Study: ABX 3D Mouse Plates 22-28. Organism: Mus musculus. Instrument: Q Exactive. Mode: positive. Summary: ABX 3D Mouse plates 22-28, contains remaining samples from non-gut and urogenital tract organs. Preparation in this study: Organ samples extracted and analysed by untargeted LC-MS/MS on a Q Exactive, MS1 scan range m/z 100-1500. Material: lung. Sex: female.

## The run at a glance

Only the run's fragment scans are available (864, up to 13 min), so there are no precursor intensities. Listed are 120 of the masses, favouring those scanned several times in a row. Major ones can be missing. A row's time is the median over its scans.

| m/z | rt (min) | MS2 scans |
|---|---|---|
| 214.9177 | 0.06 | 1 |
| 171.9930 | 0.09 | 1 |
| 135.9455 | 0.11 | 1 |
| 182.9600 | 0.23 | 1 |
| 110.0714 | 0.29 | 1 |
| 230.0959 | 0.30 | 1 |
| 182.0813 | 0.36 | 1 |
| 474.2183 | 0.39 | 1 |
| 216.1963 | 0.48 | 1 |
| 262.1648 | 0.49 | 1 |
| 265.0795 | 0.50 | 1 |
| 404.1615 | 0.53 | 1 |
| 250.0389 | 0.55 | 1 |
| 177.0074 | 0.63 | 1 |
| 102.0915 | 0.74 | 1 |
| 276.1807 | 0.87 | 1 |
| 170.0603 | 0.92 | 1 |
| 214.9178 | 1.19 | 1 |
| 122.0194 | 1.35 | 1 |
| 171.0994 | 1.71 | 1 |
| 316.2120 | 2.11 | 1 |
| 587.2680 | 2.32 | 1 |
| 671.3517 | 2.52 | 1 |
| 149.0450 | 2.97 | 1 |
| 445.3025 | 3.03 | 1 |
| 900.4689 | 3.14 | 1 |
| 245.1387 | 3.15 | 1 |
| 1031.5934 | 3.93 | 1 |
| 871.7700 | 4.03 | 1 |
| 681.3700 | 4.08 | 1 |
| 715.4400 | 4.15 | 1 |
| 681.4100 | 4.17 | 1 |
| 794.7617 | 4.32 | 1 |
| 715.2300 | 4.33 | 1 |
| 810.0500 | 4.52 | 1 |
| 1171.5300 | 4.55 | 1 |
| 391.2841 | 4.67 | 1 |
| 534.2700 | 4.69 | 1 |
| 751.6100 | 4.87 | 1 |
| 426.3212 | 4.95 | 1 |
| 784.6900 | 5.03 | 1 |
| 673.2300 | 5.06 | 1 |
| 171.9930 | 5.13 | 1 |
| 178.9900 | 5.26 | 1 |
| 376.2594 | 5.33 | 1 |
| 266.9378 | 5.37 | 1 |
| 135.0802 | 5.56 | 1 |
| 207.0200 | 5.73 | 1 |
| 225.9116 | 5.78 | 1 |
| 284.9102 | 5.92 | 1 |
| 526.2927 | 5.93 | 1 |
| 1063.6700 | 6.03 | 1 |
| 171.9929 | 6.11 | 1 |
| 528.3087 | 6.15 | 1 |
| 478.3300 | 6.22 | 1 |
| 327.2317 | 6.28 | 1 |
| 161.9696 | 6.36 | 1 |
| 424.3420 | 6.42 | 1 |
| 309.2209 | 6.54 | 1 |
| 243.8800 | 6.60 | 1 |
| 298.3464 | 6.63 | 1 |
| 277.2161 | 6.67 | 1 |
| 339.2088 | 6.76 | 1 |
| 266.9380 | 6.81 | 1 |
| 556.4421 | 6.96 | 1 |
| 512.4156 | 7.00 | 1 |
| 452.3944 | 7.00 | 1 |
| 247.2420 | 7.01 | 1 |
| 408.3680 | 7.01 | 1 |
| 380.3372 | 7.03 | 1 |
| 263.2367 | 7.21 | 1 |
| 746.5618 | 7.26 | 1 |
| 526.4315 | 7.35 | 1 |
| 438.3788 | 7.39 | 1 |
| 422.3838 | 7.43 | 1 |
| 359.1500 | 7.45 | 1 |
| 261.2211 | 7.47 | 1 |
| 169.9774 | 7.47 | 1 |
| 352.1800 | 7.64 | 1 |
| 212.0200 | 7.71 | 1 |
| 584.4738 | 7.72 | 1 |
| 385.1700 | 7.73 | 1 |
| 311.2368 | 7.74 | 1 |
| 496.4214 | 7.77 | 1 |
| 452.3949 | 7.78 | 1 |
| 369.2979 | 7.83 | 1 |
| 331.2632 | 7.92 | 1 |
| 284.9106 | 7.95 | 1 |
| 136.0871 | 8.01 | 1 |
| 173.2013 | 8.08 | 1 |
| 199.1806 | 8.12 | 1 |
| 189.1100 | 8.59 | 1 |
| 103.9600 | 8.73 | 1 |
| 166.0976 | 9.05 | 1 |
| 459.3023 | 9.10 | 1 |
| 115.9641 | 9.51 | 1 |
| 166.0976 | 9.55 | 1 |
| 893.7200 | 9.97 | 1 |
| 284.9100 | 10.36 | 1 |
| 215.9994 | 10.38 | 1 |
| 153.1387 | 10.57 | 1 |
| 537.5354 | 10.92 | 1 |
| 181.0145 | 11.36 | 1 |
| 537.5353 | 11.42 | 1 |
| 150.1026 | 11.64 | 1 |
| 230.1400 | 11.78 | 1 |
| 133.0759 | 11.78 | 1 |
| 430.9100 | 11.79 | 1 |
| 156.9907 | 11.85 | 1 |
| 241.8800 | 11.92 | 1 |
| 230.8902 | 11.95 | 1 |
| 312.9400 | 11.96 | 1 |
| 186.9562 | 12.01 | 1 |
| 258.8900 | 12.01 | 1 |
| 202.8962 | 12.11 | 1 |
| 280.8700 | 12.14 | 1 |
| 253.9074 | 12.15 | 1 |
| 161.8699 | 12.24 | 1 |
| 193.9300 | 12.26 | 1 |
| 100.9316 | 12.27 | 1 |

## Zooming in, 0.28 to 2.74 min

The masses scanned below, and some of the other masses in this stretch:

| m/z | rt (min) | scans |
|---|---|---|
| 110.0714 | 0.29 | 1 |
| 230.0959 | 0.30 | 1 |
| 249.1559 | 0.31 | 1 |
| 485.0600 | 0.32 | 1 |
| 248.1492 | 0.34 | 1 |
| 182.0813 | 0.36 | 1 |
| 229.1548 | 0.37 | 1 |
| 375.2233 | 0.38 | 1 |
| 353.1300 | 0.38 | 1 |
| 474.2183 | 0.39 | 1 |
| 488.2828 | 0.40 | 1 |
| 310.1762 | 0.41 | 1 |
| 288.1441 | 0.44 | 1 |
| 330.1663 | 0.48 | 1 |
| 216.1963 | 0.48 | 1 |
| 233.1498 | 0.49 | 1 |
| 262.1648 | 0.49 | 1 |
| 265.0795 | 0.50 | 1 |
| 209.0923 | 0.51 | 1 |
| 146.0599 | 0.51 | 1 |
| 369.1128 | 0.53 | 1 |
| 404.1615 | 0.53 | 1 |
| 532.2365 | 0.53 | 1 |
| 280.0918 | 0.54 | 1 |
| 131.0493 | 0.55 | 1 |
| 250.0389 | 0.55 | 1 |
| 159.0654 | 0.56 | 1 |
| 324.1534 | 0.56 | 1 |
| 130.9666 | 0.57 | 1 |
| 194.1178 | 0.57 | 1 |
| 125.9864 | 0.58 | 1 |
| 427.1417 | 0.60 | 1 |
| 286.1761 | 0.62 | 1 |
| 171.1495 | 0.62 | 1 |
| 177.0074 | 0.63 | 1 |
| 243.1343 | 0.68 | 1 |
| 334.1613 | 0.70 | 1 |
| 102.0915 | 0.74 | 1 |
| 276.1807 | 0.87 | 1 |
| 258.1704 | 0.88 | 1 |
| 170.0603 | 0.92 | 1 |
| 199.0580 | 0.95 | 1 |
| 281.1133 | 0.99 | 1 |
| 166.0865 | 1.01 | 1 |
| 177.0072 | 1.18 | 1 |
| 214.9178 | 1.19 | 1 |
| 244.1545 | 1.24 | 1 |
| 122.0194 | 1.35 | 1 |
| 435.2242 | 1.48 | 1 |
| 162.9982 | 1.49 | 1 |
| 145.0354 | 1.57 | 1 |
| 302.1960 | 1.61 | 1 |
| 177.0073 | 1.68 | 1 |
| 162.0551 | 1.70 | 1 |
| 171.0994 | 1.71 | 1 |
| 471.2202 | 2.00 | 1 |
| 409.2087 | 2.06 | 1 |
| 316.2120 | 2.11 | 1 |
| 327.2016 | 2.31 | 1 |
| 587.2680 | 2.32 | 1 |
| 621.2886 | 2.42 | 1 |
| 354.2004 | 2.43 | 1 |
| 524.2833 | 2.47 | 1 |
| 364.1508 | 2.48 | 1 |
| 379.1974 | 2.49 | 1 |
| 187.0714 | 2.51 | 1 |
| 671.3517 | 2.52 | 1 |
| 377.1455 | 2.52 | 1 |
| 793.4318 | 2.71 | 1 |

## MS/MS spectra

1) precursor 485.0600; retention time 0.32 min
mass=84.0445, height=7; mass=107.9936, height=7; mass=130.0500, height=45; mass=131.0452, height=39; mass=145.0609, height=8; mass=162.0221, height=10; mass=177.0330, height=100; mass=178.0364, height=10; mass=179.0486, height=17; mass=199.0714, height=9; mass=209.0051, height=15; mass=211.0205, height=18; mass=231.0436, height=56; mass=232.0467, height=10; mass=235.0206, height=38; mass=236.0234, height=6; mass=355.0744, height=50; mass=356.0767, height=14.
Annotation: Low-mass fragments fit 145.0609 C5H9N2O3+, 130.0500 C5H8NO3+, 84.0445 C4H6NO+. Formula: undetermined. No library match.

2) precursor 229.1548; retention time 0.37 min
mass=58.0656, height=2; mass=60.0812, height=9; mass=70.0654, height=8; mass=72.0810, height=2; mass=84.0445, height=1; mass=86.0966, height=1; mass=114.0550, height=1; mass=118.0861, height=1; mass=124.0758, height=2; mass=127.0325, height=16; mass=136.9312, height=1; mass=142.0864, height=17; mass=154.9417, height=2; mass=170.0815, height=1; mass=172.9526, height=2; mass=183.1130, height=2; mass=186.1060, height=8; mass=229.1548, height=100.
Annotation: The ion is C11H21N2O3+. This scan alone may not settle the call. Estimated probability 0.98.
Chance of each structure for C11H20N2O3 [M]+:
Tmap, CC(C(=O)N1CCCC1C(=O)[O-])[N+](C)(C)C (25%)
not listed (75%)
Peak formulas, by exact mass:
58.0656 C3H8N+
60.0812 C3H10N+
70.0654 C4H8N+
72.0810 C4H10N+
84.0445 C4H6NO+
86.0966 C5H12N+
114.0550 C5H8NO2+
118.0861 C5H12NO2+
124.0758 C7H10NO+
142.0864 C7H12NO2+
170.0815 C8H12NO3+
183.1130 C9H15N2O2+
229.1548 precursor

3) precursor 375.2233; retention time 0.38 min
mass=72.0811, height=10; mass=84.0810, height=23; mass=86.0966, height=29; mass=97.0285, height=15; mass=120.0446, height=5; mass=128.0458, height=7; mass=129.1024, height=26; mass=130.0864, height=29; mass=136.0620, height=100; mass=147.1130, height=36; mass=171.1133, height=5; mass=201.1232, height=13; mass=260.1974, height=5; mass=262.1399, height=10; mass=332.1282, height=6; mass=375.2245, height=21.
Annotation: Likely formula C16H30N4O6 ([M+H]+, ion C16H31N4O6+). Estimated probability 0.85. Class: Polypeptides. This scan alone may not settle the call.
Chance of each structure for C16H30N4O6 [M+H]+:
aspartylleucyllysine, CC(C)CC(NC(=O)C(N)CC(=O)O)C(=O)NC(CCCCN)C(=O)O (22%)
aspartylisoleucyllysine, CCC(C)C(NC(=O)C(N)CC(=O)O)C(=O)NC(CCCCN)C(=O)O (5%)
leucylaspartyllysine, CC(C)CC(N)C(=O)NC(CC(=O)O)C(=O)NC(CCCCN)C(=O)O (3%)
not listed (70%)
Peak formulas, by exact mass:
72.0811 C4H10N+
84.0810 C5H10N+
86.0966 C5H12N+
97.0285 C5H5O2+
120.0446 C7H6NO+
128.0458 C4H6N3O2+
129.1024 C6H13N2O+
130.0864 C6H12NO2+
147.1130 C6H15N2O2+
171.1133 C8H15N2O2+
201.1232 C9H17N2O3+
260.1974 C12H26N3O3+
262.1399 C10H20N3O5+
375.2245 precursor

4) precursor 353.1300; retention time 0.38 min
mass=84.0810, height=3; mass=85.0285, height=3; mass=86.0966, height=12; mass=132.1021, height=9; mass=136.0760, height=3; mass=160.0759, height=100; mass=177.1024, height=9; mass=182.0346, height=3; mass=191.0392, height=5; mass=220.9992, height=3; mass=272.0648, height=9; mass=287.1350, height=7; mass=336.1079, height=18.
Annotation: Low-mass fragments fit 132.1021 C6H14NO2+, 86.0966 C5H12N+. Candidate ion formulas, none certain: C11H21N4O9+ 0.13. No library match.

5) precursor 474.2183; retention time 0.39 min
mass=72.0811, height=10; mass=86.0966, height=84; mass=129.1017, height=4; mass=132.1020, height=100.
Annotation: Low-mass fragments fit 132.1020 C6H14NO2+, 86.0966 C5H12N+, 72.0811 C4H10N+. Commonly read as 86.0966 (leucine or isoleucine immonium), though other structures fit. Candidate ion formulas, none certain: C31H28N3O2+ 0.23. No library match.

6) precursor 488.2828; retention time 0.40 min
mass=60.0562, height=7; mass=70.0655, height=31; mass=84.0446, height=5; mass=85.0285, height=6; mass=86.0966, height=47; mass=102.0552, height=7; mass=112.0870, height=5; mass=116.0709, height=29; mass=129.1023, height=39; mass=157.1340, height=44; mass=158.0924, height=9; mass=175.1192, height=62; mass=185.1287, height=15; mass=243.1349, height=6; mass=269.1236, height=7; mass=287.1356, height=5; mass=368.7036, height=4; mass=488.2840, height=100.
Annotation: Likely formula C20H37N7O7 ([M+H]+, ion C20H38N7O7+). This scan alone may not settle the call. Estimated probability 0.90.
Peak formulas, by exact mass:
70.0655 C4H8N+
84.0446 C4H6NO+
85.0285 C4H5O2+
86.0966 C5H12N+
102.0552 C4H8NO2+
112.0870 C5H10N3+
116.0709 C5H10NO2+
129.1023 C6H13N2O+
157.1340 C8H17N2O+
158.0924 C6H12N3O2+
175.1192 C6H15N4O2+
185.1287 C9H17N2O2+
287.1356 C11H19N4O5+
488.2840 precursor

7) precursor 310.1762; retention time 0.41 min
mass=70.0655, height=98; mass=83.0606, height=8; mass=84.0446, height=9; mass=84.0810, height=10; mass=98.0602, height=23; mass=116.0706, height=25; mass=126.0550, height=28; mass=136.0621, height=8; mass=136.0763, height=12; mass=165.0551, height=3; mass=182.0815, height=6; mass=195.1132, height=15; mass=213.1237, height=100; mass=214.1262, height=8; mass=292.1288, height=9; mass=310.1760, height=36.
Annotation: [M+H]+ of C15H23N3O4; probably Pro-Pro-Pro, O=C(O)C1CCCN1C(=O)C1CCCN1C(=O)C1CCCN1 or a near isomer. Estimated probability 0.77.
Peak formulas, by exact mass:
70.0655 C4H8N+
83.0606 C4H7N2+
84.0446 C4H6NO+
84.0810 C5H10N+
98.0602 C5H8NO+
116.0706 C5H10NO2+
126.0550 C6H8NO2+
136.0763 C8H10NO+
182.0815 C9H12NO3+
195.1132 C10H15N2O2+
213.1237 C10H17N2O3+
310.1760 precursor

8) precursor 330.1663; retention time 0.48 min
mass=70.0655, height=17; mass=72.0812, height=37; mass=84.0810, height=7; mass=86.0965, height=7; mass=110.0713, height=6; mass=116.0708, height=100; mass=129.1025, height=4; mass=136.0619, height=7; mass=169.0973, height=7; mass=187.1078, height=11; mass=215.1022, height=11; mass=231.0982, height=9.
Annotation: [M+H]+ of C14H23N3O6; probably Val-Asp-Pro, CC(C)C(N)C(=O)NC(CC(=O)O)C(=O)N1CCCC1C(=O)O or a near isomer. Estimated probability 0.77. Class: Carboxylic acids and derivatives.
Peak formulas, by exact mass:
70.0655 C4H8N+
72.0812 C4H10N+
84.0810 C5H10N+
86.0965 C5H12N+
110.0713 C5H8N3+
116.0708 C5H10NO2+
169.0973 C8H13N2O2+
187.1078 C8H15N2O3+
215.1022 C9H15N2O4+
231.0982 C9H15N2O5+

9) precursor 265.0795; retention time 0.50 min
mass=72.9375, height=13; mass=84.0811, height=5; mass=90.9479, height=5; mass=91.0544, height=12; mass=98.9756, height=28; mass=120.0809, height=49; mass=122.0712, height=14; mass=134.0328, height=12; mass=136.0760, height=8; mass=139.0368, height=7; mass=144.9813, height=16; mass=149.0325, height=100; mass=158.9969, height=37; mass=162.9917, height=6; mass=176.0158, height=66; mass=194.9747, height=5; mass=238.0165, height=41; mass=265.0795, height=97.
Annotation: [M+Na]+ of C10H14N2O5, probably Thymidine, Cc1cn(C2CC(O)C(CO)O2)c(=O)[nH]c1=O.

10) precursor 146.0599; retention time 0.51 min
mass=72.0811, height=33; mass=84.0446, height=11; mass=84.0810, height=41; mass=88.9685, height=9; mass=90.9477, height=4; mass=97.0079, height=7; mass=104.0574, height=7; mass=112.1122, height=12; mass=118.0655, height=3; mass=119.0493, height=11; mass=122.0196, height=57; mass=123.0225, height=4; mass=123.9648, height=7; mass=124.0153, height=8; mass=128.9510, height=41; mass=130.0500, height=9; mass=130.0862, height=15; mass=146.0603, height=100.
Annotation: Best ion formula, uncertain: C9H8NO+. Possibly formed in the source. Much of the strong signal is not assigned to this ion.

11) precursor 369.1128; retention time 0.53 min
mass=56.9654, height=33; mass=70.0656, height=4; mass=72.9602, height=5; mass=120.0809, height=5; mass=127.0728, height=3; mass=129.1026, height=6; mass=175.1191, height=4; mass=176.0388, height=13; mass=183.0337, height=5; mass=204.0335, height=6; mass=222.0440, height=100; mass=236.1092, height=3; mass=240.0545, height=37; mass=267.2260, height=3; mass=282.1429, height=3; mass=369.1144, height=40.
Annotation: Low-mass fragments fit 129.1026 C6H13N2O+, 120.0809 C8H10N+. Formula: undetermined. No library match.

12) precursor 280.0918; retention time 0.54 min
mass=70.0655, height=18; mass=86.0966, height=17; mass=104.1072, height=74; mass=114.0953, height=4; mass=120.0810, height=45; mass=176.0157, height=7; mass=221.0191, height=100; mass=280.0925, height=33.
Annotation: [M+Na]+ of C8H20NO6P, probably Glycero-3-phosphocholine, C[N+](C)(C)CCOP(=O)([O-])OCC(O)CO. Estimated probability 0.86.
Chance of each structure for C8H20NO6P [M+Na]+:
Glycero-3-phosphocholine, C[N+](C)(C)CCOP(=O)([O-])OCC(O)CO (86%)
beta-glycerylphosphocholine, C[N+](C)(C)CCOP(=O)([O-])OC(CO)CO (4%)
not listed (10%)
Peak formulas, by exact mass:
70.0655 C4H8N+
86.0966 C5H12N+
104.1072 C5H14NO+ choline
120.0810 C8H10N+
221.0191 C5H11NaO6P+ (*CCOP(=O)([O-])OCC(O)CO)
280.0925 precursor

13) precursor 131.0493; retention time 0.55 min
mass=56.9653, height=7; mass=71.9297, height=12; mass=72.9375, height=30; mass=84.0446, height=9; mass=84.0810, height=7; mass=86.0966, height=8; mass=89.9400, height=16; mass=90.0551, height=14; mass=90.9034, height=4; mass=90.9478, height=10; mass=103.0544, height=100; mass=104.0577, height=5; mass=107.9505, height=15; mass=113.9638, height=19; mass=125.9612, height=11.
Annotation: The ion is C9H7O+. Much of the strong signal is not assigned to this ion.

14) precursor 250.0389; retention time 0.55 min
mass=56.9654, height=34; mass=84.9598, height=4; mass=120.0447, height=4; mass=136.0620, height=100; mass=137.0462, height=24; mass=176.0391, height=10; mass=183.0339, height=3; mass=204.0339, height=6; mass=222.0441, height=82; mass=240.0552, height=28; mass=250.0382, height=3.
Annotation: Neutral losses: CO to 222.0441. Low-mass fragments fit 136.0620 C5H6N5+. Commonly read as 136.0620 (protonated adenine), though other structures fit. Formula: undetermined. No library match.

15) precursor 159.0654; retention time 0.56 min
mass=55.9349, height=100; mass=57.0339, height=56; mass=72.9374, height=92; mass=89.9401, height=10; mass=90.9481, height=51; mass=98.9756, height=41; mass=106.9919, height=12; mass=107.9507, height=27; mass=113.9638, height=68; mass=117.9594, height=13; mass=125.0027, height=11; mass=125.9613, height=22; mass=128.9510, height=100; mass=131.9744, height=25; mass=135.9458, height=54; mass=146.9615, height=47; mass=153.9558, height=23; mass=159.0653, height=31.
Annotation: Best ion formula, uncertain: C7H11O4+. This scan alone may not settle the call. Much of the strong signal is not assigned to this ion.

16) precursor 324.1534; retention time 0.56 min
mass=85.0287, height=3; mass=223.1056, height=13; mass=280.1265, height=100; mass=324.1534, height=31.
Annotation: Likely formula C13H23N3O5 ([M+Na]+, ion C13H23N3NaO5+). Estimated probability 0.78.
Peak formulas, by exact mass:
223.1056 C9H16N2NaO3+
280.1265 C11H19N3NaO4+
324.1534 precursor

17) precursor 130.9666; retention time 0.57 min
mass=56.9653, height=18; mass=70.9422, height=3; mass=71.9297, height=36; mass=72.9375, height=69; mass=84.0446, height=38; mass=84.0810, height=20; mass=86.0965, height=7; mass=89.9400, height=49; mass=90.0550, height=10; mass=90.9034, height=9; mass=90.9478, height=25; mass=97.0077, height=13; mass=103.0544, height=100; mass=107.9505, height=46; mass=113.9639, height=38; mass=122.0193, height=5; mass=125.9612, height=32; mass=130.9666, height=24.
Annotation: Reads as inorganic or metal-containing ion. Estimated probability 0.80.

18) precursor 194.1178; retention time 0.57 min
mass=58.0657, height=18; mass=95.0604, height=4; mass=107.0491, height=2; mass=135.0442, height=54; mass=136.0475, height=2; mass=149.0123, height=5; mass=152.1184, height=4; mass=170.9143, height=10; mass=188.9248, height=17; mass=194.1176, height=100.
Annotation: [M]+ of C11H16NO2; a weak lead is (4-carboxyphenyl)methyl-trimethylazanium, C[N+](C)(C)Cc1ccc(C(=O)O)cc1 or something close to it. Estimated probability 0.51.
Chance of each structure for C11H16NO2 [M]+:
(4-carboxyphenyl)methyl-trimethylazanium, C[N+](C)(C)Cc1ccc(C(=O)O)cc1 (39%)
(3-carboxyphenyl)methyl-trimethylazanium, C[N+](C)(C)Cc1cccc(C(=O)O)c1 (3%)
not listed (58%)
Peak formulas, by exact mass:
58.0657 C3H8N+
135.0442 C8H7O2+
194.1176 precursor

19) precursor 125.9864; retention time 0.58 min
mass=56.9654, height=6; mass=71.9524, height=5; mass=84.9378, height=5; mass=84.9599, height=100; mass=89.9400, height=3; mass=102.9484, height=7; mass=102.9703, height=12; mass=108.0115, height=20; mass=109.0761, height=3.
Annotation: Reads as inorganic or metal-containing ion. Estimated probability 0.80.

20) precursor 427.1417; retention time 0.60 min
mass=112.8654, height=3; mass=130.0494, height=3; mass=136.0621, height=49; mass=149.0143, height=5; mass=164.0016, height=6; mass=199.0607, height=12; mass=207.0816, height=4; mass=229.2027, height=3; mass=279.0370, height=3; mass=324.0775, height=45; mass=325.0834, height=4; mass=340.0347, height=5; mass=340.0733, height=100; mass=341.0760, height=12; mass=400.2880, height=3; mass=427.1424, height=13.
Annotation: Best ion formula, uncertain: C16H23N6O6S+. This scan alone may not settle the call. Estimated probability 0.62.
Chance of each structure for C16H22N6O6S [M+H]+:
CC(=O)NC(CCSCC1OC(n2cnc3c(N)ncnc32)C(O)C1O)C(=O)O (in silico) (11%)
not listed (89%)
Peak formulas, by exact mass:
136.0621 C5H6N5+
164.0016 C4H6NO4S+
324.0775 C12H14N5O4S+
340.0347 C11H10N5O6S+
427.1424 precursor

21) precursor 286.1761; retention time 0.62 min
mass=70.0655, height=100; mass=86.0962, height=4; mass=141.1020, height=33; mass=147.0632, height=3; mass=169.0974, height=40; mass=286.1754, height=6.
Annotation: [M+H]+ of C13H23N3O4; a weak lead is Ala-Pro-Val, CC(N)C(=O)N1CCCC1C(=O)NC(C(=O)O)C(C)C or something close to it. Estimated probability 0.63.
Peak formulas, by exact mass:
70.0655 C4H8N+
141.1020 C7H13N2O+
169.0974 C8H13N2O2+
286.1754 precursor

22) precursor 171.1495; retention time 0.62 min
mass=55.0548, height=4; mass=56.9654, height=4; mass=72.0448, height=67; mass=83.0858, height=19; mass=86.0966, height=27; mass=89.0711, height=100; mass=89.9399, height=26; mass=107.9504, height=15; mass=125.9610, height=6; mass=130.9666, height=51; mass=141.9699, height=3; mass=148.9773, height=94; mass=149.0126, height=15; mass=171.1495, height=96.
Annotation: [M+H]+ of C9H18N2O; best candidate, uncertain: 3-Cyclohexyl-1,1-dimethylurea, CN(C)C(=O)NC1CCCCC1. Estimated probability 0.59.
Chance of each structure for C9H18N2O [M+H]+:
3-Cyclohexyl-1,1-dimethylurea, CN(C)C(=O)NC1CCCCC1 (59%)
not listed (41%)
Peak formulas, by exact mass:
72.0448 C3H6NO+
83.0858 C6H11+
86.0966 C5H12N+
89.0711 C3H9N2O+
171.1495 precursor

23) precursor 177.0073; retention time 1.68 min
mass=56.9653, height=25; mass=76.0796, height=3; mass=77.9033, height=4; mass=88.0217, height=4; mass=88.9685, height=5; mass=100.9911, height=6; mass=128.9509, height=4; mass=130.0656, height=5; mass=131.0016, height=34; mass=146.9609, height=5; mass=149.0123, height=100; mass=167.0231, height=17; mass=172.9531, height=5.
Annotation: Reads as metal adduct ion. Estimated probability 0.88.

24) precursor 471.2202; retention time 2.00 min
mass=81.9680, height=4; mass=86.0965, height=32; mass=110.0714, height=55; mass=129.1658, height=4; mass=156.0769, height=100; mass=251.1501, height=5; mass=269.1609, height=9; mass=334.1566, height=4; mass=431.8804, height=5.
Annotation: Likely formula C19H30N6O8 ([M+H]+, ion C19H31N6O8+). Estimated probability 0.87.
Chance of each structure for C19H30N6O8 [M+H]+:
CC(C)CC(NC(=O)C(CC(=O)O)NC(=O)C(N)CO)C(=O)NC(Cc1cnc[nH]1)C(=O)O (in silico) (5%)
CCC(C)C(NC(=O)C(CC(=O)O)NC(=O)C(N)CO)C(=O)NC(Cc1cnc[nH]1)C(=O)O (in silico) (5%)
not listed (90%)
Peak formulas, by exact mass:
86.0965 C5H12N+
110.0714 C5H8N3+
156.0769 C6H10N3O2+

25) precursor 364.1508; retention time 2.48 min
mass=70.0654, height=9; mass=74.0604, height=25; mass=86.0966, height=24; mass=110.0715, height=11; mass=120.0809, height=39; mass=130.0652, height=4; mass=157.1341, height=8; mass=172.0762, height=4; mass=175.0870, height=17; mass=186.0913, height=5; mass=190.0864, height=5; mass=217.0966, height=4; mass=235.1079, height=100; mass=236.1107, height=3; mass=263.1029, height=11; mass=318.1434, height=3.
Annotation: Best ion formula, uncertain: C17H22N3O6+. This ion alone may not settle the call. Estimated probability 0.51.
Peak formulas, by exact mass:
70.0654 C4H8N+
74.0604 C3H8NO+
86.0966 C5H12N+
110.0715 C5H8N3+
120.0809 C8H10N+
130.0652 C9H8N+
157.1341 C8H17N2O+
172.0762 C11H10NO+
175.0870 C10H11N2O+
186.0913 C12H12NO+
190.0864 C11H12NO2+
217.0966 C12H13N2O2+
235.1079 C12H15N2O3+
263.1029 C13H15N2O4+

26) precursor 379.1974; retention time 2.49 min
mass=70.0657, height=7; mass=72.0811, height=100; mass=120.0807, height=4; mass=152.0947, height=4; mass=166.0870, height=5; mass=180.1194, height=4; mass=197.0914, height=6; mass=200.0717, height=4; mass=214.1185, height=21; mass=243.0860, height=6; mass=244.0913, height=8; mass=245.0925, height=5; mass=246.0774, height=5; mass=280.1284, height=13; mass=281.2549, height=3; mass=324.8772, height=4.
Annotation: [M+H]+ of C18H26N4O5; probably Val-Asn-Phe, CC(C)C(N)C(=O)NC(CC(N)=O)C(=O)NC(Cc1ccccc1)C(=O)O or a near isomer. Estimated probability 0.73.
Peak formulas, by exact mass:
70.0657 C4H8N+
72.0811 C4H10N+
120.0807 C8H10N+
166.0870 C9H12NO2+
197.0914 C9H13N2O3+
200.0717 C12H10NO2+
214.1185 C9H16N3O3+
245.0925 C13H13N2O3+
246.0774 C13H12NO4+
280.1284 C13H18N3O4+

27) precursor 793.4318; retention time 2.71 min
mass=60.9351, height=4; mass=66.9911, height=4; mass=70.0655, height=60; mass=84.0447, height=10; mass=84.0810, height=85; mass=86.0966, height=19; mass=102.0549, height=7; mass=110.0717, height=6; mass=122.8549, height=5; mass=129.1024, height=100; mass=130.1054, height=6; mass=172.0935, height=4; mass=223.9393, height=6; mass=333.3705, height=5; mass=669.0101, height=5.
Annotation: Low-mass fragments fit 129.1024 C6H13N2O+, 102.0549 C4H8NO2+, 86.0966 C5H12N+, 84.0810 C5H10N+, 84.0447 C4H6NO+, 70.0655 C4H8N+. Commonly read as 86.0966 (leucine or isoleucine immonium), 84.0810 (lysine or pipecolate immonium), 70.0655 (proline immonium), though other structures fit. Formula: undetermined. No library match.

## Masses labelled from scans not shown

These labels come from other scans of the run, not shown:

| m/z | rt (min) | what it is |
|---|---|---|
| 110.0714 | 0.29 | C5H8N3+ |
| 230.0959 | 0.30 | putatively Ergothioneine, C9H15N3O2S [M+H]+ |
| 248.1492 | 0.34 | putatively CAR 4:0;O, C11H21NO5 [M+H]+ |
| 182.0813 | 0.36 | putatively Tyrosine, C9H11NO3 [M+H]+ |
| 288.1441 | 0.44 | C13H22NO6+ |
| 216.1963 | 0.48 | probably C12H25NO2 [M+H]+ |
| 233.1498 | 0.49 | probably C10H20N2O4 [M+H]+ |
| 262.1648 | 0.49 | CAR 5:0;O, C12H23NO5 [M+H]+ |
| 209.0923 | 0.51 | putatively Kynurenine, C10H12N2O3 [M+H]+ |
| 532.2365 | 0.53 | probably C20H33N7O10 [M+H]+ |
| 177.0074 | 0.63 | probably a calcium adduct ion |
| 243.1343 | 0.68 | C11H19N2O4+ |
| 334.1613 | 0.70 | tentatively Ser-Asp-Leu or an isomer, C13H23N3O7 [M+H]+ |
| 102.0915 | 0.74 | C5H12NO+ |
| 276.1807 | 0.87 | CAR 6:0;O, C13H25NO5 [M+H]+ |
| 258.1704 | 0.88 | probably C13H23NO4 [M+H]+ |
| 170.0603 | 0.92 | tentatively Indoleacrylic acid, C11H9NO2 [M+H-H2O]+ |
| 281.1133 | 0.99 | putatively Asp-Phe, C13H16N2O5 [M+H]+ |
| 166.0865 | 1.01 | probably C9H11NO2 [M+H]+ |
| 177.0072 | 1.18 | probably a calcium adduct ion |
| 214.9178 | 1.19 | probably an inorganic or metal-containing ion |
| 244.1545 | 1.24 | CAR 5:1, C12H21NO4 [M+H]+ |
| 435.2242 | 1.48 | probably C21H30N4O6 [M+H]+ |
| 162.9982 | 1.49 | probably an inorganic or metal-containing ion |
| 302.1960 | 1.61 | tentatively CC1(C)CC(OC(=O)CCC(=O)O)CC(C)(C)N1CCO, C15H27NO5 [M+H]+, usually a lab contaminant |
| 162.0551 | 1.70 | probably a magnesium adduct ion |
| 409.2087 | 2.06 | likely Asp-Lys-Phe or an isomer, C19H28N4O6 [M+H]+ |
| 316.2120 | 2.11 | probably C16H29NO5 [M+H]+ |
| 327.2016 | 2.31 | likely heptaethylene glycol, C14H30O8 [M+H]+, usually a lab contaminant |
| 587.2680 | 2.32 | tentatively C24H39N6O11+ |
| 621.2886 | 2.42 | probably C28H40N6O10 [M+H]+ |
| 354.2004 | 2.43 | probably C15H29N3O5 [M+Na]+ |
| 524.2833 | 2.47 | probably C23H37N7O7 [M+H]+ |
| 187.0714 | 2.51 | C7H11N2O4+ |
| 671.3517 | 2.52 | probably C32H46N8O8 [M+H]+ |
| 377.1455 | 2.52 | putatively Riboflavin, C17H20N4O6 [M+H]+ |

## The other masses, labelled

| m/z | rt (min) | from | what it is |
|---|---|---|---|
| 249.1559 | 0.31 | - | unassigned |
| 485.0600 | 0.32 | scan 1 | unassigned |
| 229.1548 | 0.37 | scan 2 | probably C11H21N2O3+ |
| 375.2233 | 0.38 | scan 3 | probably C16H30N4O6 [M+H]+ |
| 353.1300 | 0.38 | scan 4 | unassigned |
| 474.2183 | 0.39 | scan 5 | unassigned |
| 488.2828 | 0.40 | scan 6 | probably C20H37N7O7 [M+H]+ |
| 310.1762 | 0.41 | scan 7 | likely Pro-Pro-Pro or an isomer, C15H23N3O4 [M+H]+ |
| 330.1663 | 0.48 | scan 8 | likely Val-Asp-Pro or an isomer, C14H23N3O6 [M+H]+ |
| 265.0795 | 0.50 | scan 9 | likely Thymidine, C10H14N2O5 [M+Na]+ |
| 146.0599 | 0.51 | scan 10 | tentatively C9H8NO+ (the spectrum may be mixed) |
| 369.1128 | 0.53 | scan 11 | unassigned |
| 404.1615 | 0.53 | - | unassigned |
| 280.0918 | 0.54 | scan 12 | likely Glycero-3-phosphocholine, C8H20NO6P [M+Na]+ |
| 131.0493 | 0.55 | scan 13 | probably C9H7O+ (the spectrum may be mixed) |
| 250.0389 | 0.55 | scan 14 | unassigned |
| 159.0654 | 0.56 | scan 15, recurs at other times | tentatively C7H11O4+ (the spectrum may be mixed) (perhaps background, or a peak's tail) |
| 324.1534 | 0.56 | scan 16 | probably C13H23N3O5 [M+Na]+ |
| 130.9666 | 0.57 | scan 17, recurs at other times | probably an inorganic or metal-containing ion (perhaps background, or a peak's tail) |
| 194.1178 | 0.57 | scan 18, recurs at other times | tentatively (4-carboxyphenyl)methyl-trimethylazanium or an isomer, C11H16NO2 [M]+, usually a lab contaminant (perhaps background, or a peak's tail) |
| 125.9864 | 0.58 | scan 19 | probably an inorganic or metal-containing ion |
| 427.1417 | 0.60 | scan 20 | tentatively C16H23N6O6S+ |
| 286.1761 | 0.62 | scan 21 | tentatively Ala-Pro-Val or an isomer, C13H23N3O4 [M+H]+ |
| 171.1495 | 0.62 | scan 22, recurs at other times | tentatively 3-Cyclohexyl-1,1-dimethylurea, C9H18N2O [M+H]+ (perhaps background, or a peak's tail) |
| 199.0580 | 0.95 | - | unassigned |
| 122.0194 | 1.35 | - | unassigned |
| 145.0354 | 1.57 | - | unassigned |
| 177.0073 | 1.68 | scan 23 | probably a metal adduct ion |
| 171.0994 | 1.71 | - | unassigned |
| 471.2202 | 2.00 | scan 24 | probably C19H30N6O8 [M+H]+ |
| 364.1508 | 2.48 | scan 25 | tentatively C17H22N3O6+ |
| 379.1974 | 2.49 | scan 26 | likely Val-Asn-Phe or an isomer, C18H26N4O5 [M+H]+ |
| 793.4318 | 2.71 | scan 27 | unassigned |